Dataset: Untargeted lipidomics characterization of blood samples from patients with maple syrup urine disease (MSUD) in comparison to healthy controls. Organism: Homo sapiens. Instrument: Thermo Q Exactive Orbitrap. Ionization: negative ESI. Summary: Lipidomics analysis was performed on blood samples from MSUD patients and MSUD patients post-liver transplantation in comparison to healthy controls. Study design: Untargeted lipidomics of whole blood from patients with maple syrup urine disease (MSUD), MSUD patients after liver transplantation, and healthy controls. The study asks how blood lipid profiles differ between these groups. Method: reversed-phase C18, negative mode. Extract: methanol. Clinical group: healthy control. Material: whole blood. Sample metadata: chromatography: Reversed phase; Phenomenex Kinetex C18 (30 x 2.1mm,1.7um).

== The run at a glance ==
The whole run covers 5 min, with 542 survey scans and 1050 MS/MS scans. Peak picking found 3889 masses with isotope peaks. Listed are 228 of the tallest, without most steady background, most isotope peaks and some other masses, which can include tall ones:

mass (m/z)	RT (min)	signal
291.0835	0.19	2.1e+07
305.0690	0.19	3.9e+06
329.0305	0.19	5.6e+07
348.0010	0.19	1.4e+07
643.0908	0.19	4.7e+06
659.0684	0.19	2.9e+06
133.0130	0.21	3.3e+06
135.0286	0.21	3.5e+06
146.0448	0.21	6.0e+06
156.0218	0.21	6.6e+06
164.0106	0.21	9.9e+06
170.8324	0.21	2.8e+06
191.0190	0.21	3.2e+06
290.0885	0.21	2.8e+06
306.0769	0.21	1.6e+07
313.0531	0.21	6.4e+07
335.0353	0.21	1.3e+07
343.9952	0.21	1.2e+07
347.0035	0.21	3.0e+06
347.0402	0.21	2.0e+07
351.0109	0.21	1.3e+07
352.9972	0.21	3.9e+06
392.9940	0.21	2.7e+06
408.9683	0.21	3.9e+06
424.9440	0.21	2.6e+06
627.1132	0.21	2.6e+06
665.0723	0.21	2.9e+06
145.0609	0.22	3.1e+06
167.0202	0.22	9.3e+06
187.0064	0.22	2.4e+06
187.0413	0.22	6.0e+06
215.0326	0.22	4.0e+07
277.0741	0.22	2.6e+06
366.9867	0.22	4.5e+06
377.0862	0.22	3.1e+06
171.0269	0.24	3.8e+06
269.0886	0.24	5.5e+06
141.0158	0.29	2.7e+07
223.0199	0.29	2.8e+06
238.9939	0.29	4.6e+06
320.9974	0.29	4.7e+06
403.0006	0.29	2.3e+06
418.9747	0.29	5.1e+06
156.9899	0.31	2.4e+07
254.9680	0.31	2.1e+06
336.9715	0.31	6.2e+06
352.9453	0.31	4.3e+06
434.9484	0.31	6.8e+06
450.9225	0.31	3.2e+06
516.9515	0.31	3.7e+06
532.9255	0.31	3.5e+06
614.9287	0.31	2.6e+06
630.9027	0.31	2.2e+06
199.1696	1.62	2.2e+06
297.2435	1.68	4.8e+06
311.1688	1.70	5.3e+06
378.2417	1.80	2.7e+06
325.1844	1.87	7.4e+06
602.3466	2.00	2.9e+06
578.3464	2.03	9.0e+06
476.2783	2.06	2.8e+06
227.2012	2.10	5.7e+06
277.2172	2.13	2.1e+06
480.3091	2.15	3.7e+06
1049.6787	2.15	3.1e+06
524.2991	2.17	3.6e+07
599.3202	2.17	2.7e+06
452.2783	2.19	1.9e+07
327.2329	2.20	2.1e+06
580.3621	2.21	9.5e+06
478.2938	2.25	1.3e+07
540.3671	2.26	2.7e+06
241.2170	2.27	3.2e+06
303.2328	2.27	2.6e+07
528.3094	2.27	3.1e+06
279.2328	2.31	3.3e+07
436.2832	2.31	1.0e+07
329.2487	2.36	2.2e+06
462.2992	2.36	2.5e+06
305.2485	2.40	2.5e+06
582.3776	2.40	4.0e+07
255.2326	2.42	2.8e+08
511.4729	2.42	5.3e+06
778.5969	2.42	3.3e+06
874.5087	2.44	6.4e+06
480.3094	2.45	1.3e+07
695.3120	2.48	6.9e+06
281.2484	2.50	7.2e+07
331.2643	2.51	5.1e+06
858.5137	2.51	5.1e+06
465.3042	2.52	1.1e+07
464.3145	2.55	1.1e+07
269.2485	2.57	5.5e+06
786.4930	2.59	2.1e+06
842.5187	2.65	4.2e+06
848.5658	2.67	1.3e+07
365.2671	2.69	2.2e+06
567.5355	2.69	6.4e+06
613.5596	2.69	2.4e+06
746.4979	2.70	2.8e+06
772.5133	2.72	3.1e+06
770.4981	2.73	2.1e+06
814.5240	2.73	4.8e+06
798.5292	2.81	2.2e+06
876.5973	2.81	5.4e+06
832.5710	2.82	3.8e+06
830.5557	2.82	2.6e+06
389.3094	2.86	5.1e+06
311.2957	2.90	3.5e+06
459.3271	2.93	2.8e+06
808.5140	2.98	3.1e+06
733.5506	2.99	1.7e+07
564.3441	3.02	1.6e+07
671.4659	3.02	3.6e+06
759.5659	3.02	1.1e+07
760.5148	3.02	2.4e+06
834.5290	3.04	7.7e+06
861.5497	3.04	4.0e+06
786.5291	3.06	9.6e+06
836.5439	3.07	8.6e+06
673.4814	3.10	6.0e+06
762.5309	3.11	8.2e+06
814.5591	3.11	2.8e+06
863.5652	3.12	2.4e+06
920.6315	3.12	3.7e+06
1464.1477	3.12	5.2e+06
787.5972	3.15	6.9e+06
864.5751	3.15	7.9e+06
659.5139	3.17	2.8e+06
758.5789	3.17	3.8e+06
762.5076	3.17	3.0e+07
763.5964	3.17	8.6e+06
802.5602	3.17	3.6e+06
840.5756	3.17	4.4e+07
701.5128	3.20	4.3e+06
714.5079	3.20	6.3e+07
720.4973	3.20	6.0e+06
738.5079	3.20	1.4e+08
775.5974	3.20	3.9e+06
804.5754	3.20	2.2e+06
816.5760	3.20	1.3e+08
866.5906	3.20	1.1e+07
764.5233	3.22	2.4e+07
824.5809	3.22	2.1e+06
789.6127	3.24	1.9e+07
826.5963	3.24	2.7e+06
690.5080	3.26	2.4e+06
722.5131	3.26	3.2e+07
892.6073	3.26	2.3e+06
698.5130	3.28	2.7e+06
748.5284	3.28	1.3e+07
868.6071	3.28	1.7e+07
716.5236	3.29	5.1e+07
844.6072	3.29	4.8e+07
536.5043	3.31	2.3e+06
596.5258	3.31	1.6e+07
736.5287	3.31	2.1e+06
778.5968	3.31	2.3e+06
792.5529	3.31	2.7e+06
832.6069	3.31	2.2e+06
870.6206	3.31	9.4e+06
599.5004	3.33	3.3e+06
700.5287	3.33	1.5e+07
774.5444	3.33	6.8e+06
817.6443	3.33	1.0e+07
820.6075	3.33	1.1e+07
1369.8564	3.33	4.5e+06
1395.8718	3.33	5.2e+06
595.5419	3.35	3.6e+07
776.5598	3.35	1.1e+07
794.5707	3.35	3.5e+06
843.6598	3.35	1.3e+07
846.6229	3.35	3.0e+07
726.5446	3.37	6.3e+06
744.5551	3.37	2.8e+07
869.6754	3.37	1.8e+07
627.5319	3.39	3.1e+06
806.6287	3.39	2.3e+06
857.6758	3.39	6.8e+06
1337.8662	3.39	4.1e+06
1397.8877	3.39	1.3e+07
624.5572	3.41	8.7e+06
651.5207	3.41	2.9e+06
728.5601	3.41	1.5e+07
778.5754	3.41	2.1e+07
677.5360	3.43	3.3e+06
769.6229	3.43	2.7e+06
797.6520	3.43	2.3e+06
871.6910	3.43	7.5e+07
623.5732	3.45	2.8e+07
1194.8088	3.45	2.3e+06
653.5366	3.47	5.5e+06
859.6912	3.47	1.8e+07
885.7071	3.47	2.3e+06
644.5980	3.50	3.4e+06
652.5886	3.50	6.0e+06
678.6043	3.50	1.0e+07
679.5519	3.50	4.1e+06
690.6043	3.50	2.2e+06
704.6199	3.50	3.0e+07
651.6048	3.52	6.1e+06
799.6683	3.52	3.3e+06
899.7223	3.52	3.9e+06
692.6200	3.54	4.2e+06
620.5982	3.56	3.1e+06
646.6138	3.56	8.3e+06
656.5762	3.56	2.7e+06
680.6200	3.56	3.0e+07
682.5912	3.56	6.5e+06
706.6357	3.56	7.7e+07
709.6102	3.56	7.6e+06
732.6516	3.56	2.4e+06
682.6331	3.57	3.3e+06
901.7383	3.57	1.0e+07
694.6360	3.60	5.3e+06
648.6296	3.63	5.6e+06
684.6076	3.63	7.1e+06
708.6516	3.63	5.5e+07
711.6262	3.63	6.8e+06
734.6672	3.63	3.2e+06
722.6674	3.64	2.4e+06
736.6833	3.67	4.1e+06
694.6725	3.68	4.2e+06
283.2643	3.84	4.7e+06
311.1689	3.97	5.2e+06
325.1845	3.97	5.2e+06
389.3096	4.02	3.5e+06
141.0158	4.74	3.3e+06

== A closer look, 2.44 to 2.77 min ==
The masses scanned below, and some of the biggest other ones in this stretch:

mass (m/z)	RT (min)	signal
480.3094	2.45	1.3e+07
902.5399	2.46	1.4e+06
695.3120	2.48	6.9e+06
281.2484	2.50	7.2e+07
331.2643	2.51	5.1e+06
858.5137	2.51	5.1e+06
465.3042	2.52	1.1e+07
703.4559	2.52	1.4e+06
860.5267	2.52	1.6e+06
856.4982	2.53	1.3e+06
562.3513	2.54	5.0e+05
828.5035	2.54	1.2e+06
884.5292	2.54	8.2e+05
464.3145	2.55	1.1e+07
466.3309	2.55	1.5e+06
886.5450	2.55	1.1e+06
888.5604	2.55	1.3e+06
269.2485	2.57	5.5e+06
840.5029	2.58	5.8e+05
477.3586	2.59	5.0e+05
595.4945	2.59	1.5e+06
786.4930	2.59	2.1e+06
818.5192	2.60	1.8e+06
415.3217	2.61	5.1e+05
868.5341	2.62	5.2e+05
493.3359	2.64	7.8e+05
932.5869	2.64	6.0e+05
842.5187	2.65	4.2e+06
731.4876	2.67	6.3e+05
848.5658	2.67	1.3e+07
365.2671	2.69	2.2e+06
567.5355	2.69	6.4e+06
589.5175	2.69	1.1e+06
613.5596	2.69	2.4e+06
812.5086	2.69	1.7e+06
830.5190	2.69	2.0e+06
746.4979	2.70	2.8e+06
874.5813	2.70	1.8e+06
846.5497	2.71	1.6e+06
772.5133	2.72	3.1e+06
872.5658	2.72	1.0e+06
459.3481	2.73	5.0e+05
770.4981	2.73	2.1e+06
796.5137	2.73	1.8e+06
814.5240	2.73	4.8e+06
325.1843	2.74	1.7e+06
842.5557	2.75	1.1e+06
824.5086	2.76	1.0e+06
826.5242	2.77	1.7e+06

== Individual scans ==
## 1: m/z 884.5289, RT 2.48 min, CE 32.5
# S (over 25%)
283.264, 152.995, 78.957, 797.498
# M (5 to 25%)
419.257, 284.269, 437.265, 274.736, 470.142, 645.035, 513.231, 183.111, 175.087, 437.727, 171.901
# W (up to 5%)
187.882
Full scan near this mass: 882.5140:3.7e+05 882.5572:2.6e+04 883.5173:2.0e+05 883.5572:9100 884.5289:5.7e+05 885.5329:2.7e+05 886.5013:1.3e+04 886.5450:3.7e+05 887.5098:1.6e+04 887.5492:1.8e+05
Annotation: Tentative composition C46H79NO13P-.

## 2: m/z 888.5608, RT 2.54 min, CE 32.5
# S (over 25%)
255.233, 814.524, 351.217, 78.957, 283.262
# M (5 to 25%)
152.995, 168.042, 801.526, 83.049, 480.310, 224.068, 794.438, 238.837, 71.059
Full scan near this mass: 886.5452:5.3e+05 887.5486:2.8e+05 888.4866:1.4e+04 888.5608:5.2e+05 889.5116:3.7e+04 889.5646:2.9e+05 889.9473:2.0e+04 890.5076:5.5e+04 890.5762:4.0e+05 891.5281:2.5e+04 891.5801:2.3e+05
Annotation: C46H83NO13P-; most likely C44H80NO11P as [M+CH3COO]-. No structure assigned. Confidence 0.84.
Structure candidates for C44H81NO11P [M+CH3COO]-, most likely first:
- CCCCCCCCCCCCCCCC(=O)OCC(COP(=O)(O)OCC[N+](C)(C)C)OC(=O)CCCC=CCC(C=O)C(C=CC(O)CCCCC)C(C)=O, p=0.10
- p-isopge2-pc, CCCCCCCCCCCCCCCC(=O)OCC(COP(=O)(O)OCC[N+](C)(C)C)OC(=O)CCCC=CCC1C(=O)CC(O)C1C=CC(O)CCCCC, p=0.06
- something else, p=0.84
Peak assignments:
- 168.042 C4H11NO4P-
- 224.068 C7H15NO5P-
- 255.233 C16H31O2-
- 351.217 C20H31O5-
- 480.310 C30H42NO4-
- 801.526 C43H78O11P- (C3H5NO2 lost)
- 814.524 C43H77NO11P- (C3H6O2 lost)

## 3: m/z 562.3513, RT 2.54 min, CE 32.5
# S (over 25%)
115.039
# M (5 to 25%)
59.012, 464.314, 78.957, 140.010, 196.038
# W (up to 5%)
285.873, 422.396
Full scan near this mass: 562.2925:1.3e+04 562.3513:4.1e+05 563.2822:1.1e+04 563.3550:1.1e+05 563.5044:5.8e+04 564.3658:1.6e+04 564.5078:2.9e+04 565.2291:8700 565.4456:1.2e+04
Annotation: Ion formula C28H53NO8P-; adduct and structure open. This ion alone may not settle the call.

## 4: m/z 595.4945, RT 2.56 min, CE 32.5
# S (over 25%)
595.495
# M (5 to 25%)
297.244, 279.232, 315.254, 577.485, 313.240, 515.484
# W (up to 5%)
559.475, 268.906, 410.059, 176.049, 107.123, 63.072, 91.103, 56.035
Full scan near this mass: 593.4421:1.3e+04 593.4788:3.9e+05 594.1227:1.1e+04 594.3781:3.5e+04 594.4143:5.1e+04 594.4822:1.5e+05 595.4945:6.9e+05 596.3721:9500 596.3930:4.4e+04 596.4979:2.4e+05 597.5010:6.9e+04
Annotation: Ion formula C36H67O6-; adduct and structure open. Confidence 1.00. Class: Fatty Acyls.
Peak assignments:
- 279.232 C18H31O2-
- 297.244 C18H33O3-
- 315.254 C18H35O4-
- 515.484 C35H63O2- (CH4O4 lost)
- 595.495 C36H67O6- precursor

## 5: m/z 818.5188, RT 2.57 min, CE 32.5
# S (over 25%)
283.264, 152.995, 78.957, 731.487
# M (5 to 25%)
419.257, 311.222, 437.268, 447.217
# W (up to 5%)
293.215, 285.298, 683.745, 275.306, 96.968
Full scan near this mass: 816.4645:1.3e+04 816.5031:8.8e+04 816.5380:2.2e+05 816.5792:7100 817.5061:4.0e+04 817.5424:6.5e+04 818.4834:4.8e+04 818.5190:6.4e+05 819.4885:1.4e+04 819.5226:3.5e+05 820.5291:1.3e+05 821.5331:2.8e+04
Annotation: Ion formula C42H77NO12P-; adduct and structure open. Confidence 0.96.
Peak assignments:
- 152.995 C3H6O5P-
- 283.264 C18H35O2-
- 311.222 C18H31O4-
- 419.257 C21H40O6P-
- 437.268 C21H42O7P-
- 447.217 C28H31O5-
- 731.487 C39H72O10P- (C3H5NO2 lost)

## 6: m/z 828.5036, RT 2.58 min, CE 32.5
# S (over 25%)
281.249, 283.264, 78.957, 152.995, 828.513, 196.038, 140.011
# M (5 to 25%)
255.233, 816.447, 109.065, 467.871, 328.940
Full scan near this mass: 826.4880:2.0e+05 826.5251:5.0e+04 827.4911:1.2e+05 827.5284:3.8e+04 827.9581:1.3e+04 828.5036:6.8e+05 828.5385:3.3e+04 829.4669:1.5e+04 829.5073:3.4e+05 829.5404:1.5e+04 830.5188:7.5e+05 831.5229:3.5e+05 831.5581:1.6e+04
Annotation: Tentative composition C43H75NO12P-. Confidence 0.70.
Structure candidates for C43H76NO12P [M-H]-, most likely first:
- CCCCCCCCC=CCCCCCCCC(=O)OCC(COP(=O)(O)OCCN)OC(=O)CCCC=CCC1C2CC(OO2)C1C=CC(CCCCC)OO, p=0.08
- CCC=CCC(O)C=CC1OC(O)CC(O)C1CC=CCCCC(=O)OC(COC(=O)CCCCCCCC=CCCCCCCCC)COP(=O)(O)OCCN, p=0.03
- something else, p=0.89
Peak assignments:
- 140.011 C2H7NO4P-
- 152.995 C3H6O5P-
- 196.038 C5H11NO5P-
- 255.233 C16H31O2-
- 281.249 C18H33O2-
- 283.264 C18H35O2-

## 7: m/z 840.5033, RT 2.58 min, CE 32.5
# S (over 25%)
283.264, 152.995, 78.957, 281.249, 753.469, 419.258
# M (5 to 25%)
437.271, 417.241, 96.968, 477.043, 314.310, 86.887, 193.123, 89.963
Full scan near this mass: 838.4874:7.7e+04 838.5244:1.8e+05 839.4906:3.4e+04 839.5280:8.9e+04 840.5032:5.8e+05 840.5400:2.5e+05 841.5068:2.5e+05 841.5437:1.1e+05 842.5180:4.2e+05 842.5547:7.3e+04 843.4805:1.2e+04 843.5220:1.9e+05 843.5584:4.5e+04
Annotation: Tentative composition C42H76NNaO12P-. This ion alone may not settle the call. Confidence 0.83.
Peak assignments:
- 193.123 C12H17O2-
- 281.249 C18H33O2-
- 283.264 C18H35O2-
- 419.258 C28H35O3-
- 437.271 C31H35NO-•

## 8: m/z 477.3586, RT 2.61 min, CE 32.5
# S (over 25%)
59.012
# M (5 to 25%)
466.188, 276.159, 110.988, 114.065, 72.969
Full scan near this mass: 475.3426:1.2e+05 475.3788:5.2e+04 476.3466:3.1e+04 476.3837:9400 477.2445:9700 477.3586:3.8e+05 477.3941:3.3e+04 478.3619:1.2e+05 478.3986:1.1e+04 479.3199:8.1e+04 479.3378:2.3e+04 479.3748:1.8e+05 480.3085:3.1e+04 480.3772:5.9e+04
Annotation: Tentative composition C29H49O5-. Much of the strong signal is not assigned to this ion.

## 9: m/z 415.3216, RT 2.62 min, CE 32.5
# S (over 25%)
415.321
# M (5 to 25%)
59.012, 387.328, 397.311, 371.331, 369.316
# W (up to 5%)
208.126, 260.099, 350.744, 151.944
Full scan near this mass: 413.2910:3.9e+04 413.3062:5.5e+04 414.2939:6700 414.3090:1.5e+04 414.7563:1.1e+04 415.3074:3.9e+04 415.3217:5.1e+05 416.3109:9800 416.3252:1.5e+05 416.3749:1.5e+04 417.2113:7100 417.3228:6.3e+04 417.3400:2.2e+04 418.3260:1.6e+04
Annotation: Ion formula C27H43O3-; adduct and structure open.

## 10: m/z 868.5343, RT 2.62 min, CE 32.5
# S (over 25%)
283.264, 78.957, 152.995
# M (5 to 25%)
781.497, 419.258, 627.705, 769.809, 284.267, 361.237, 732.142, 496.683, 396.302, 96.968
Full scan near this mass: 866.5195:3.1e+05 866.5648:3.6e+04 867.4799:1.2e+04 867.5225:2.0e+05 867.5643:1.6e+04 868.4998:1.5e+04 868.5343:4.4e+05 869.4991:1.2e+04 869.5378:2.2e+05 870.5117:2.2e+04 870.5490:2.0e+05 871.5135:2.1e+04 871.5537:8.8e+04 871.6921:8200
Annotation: Tentative composition C46H79NO12P-. Confidence 0.70.
Peak assignments:
- 152.995 C3H6O5P-
- 283.264 C18H35O2-
- 361.237 C22H33O4-
- 419.258 C28H35O3-

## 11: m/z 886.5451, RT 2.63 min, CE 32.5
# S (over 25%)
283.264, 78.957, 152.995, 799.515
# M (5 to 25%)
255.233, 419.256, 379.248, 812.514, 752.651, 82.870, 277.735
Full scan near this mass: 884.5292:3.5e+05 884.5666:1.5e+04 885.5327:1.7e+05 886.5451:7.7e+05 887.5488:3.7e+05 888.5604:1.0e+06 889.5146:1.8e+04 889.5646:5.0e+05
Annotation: Tentative composition C46H81NO13P-. Confidence 0.71.
Peak assignments:
- 152.995 C3H6O5P-
- 255.233 C16H31O2-
- 283.264 C18H35O2-
- 379.248 C22H35O5-
- 419.256 C21H40O6P-

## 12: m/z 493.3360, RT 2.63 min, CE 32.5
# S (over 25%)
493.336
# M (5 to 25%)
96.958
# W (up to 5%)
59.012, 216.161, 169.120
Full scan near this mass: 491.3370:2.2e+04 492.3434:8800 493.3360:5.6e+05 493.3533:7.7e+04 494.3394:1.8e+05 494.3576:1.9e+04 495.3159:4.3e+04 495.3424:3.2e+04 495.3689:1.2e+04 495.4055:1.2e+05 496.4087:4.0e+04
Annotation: Tentative composition C29H49O4S-. This scan alone may not settle the call.

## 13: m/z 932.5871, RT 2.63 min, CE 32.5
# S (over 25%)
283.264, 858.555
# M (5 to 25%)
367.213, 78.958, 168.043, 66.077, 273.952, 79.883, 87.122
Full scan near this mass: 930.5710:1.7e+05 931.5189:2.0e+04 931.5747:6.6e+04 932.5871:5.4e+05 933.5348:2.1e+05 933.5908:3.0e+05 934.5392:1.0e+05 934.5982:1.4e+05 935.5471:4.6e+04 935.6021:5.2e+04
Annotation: Tentative composition C48H87NO14P-. Confidence 0.70.
Structure candidates for C46H84NO12P [M+CH3COO]-, most likely first:
- CCCCCCCCCCCCCCCCCC(=O)OCC(COP(=O)([O-])OCC[N+](C)(C)C)OC(=O)CCCC=CCC1C2CC(OO2)C1C=CC(CCCCC)OO, p=0.22
- CCC=CCC(O)C=CC1OC(O)CC(O)C1CC=CCCCC(=O)OC(COC(=O)CCCCCCCCCCCCCCCCC)COP(=O)([O-])OCC[N+](C)(C)C, p=0.11
- something else, p=0.67
Peak assignments:
- 168.043 C4H11NO4P-
- 283.264 C18H35O2-
- 367.213 C20H31O6-

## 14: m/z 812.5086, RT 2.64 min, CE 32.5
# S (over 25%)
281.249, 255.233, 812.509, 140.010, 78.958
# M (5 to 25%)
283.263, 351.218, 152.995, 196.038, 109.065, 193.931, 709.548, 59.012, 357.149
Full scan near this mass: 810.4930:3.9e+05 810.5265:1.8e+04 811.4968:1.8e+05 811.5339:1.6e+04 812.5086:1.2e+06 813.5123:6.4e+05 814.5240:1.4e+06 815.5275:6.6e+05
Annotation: C43H75NO11P-; most likely C43H76NO11P as [M-H]-. No structure assigned. Confidence 0.78.
Peak assignments:
- 109.065 C7H9O-
- 140.010 C6H4O4-•
- 152.995 C3H6O5P-
- 196.038 C5H11NO5P-
- 255.233 C16H31O2-
- 281.249 C18H33O2-
- 351.218 C20H31O5-
- 357.149 C24H21O3-
- 812.509 C43H75NO11P- precursor

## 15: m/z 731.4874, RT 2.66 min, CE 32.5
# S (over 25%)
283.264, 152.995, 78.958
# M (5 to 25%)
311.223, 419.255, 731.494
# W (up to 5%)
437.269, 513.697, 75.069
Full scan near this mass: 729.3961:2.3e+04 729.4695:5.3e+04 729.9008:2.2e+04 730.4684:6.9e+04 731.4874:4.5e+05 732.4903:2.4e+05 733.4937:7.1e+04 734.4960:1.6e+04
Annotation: C39H72O10P-; most likely C39H73O10P as [M-H]-. No structure assigned. Confidence 0.75.
Peak assignments:
- 152.995 C3H6O5P-
- 283.264 C18H35O2-
- 311.223 C18H31O4-
- 419.255 C21H40O6P-
- 731.494 C39H72O10P- precursor

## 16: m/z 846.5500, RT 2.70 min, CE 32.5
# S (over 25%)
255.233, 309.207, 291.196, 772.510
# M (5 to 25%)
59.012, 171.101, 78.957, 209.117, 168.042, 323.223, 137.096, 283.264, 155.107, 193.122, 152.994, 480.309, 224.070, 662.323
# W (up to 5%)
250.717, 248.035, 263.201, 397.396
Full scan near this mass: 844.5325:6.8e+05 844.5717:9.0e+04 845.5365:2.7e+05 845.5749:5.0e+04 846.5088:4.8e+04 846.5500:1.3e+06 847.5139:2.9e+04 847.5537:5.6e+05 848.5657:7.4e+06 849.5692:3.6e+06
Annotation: Tentative composition C44H81NO12P-. Confidence 0.68.
Peak assignments:
- 155.107 C9H15O2-
- 168.042 C4H11NO4P-
- 193.122 C12H17O2-
- 209.117 C12H17O3-
- 224.070 C7H15NO5P-
- 255.233 C16H31O2-
- 283.264 C18H35O2-
- 291.196 C18H27O3-
- 309.207 C18H29O4-
- 323.223 C19H31O4-
- 480.309 C23H47NO7P-

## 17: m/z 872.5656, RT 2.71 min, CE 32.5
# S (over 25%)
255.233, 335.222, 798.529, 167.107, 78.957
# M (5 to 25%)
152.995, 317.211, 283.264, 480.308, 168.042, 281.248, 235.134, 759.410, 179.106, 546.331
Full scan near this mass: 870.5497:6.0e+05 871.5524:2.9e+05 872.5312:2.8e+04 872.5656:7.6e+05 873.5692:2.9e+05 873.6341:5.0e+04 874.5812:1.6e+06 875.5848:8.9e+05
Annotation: Probably PC 36:4;O2, C44H80NO10P, as [M+CH3COO]-. Confidence 0.77.
Peak assignments:
- 152.995 C3H6O5P-
- 167.107 C10H15O2-
- 168.042 C8H8O4-•
- 235.134 C14H19O3-
- 255.233 C16H31O2-
- 281.248 C18H33O2-
- 283.264 C18H35O2-
- 317.211 C20H29O3-
- 335.222 C20H31O4-
- 480.308 C23H47NO7P-
- 798.529 C43H77NO10P- (C3H6O2 lost)

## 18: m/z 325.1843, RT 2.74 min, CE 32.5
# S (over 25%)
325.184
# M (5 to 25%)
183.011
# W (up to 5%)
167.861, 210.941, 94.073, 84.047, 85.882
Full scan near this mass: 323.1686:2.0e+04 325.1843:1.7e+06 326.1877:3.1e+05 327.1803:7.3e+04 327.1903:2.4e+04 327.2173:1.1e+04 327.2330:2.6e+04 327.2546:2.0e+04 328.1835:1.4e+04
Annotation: C18H29O3S-; most likely C18H30O3S as [M-H]-. No structure assigned. Confidence 0.84.
Peak assignments:
- 183.011 C8H7O3S-
- 325.184 C18H29O3S- precursor

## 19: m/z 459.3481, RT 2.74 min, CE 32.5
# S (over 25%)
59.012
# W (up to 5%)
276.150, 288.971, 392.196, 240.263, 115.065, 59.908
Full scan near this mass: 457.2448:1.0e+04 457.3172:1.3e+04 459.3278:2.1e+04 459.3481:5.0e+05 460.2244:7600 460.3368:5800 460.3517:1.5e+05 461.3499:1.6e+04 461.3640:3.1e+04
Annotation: Tentative composition C29H47O4-. Much of the strong signal is not assigned to this ion.

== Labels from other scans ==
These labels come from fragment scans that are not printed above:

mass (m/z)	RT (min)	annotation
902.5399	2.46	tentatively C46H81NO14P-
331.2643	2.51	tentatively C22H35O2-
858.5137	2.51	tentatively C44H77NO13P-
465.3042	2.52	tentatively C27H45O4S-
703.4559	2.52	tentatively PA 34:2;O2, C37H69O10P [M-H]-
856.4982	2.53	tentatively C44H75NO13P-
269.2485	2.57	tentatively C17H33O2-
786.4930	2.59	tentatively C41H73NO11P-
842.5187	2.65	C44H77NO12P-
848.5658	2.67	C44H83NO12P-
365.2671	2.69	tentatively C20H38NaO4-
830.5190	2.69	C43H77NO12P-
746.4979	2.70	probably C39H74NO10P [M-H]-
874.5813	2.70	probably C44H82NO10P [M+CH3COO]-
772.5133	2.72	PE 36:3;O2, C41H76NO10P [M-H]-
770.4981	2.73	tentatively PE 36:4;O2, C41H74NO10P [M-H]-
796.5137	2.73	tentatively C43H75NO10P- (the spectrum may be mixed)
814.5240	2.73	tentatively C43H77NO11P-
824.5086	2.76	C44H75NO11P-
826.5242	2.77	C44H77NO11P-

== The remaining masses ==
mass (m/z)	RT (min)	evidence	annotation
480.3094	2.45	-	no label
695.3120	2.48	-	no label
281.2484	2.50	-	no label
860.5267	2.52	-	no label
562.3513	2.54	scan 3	probably C28H53NO8P-
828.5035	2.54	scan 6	tentatively C43H75NO12P-
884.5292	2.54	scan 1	tentatively C46H79NO13P-
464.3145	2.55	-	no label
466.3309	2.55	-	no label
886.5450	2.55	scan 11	tentatively C46H81NO13P-
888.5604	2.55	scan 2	probably C44H80NO11P [M+CH3COO]-
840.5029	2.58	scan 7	tentatively C42H76NNaO12P-
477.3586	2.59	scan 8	tentatively C29H49O5- (the spectrum may be mixed)
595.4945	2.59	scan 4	C36H67O6-
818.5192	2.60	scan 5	C42H77NO12P-
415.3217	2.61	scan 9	probably C27H43O3-
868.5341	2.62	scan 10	tentatively C46H79NO12P-
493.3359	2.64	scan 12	tentatively C29H49O4S-
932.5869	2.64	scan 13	tentatively C48H87NO14P-
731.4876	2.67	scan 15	probably C39H73O10P [M-H]-
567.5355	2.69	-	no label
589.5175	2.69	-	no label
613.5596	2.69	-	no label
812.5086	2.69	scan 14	probably C43H76NO11P [M-H]-
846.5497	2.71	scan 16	tentatively C44H81NO12P-
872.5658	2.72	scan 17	likely PC 36:4;O2, C44H80NO10P [M+CH3COO]-
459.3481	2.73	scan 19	tentatively C29H47O4- (the spectrum may be mixed)
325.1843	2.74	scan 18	probably C18H30O3S [M-H]-
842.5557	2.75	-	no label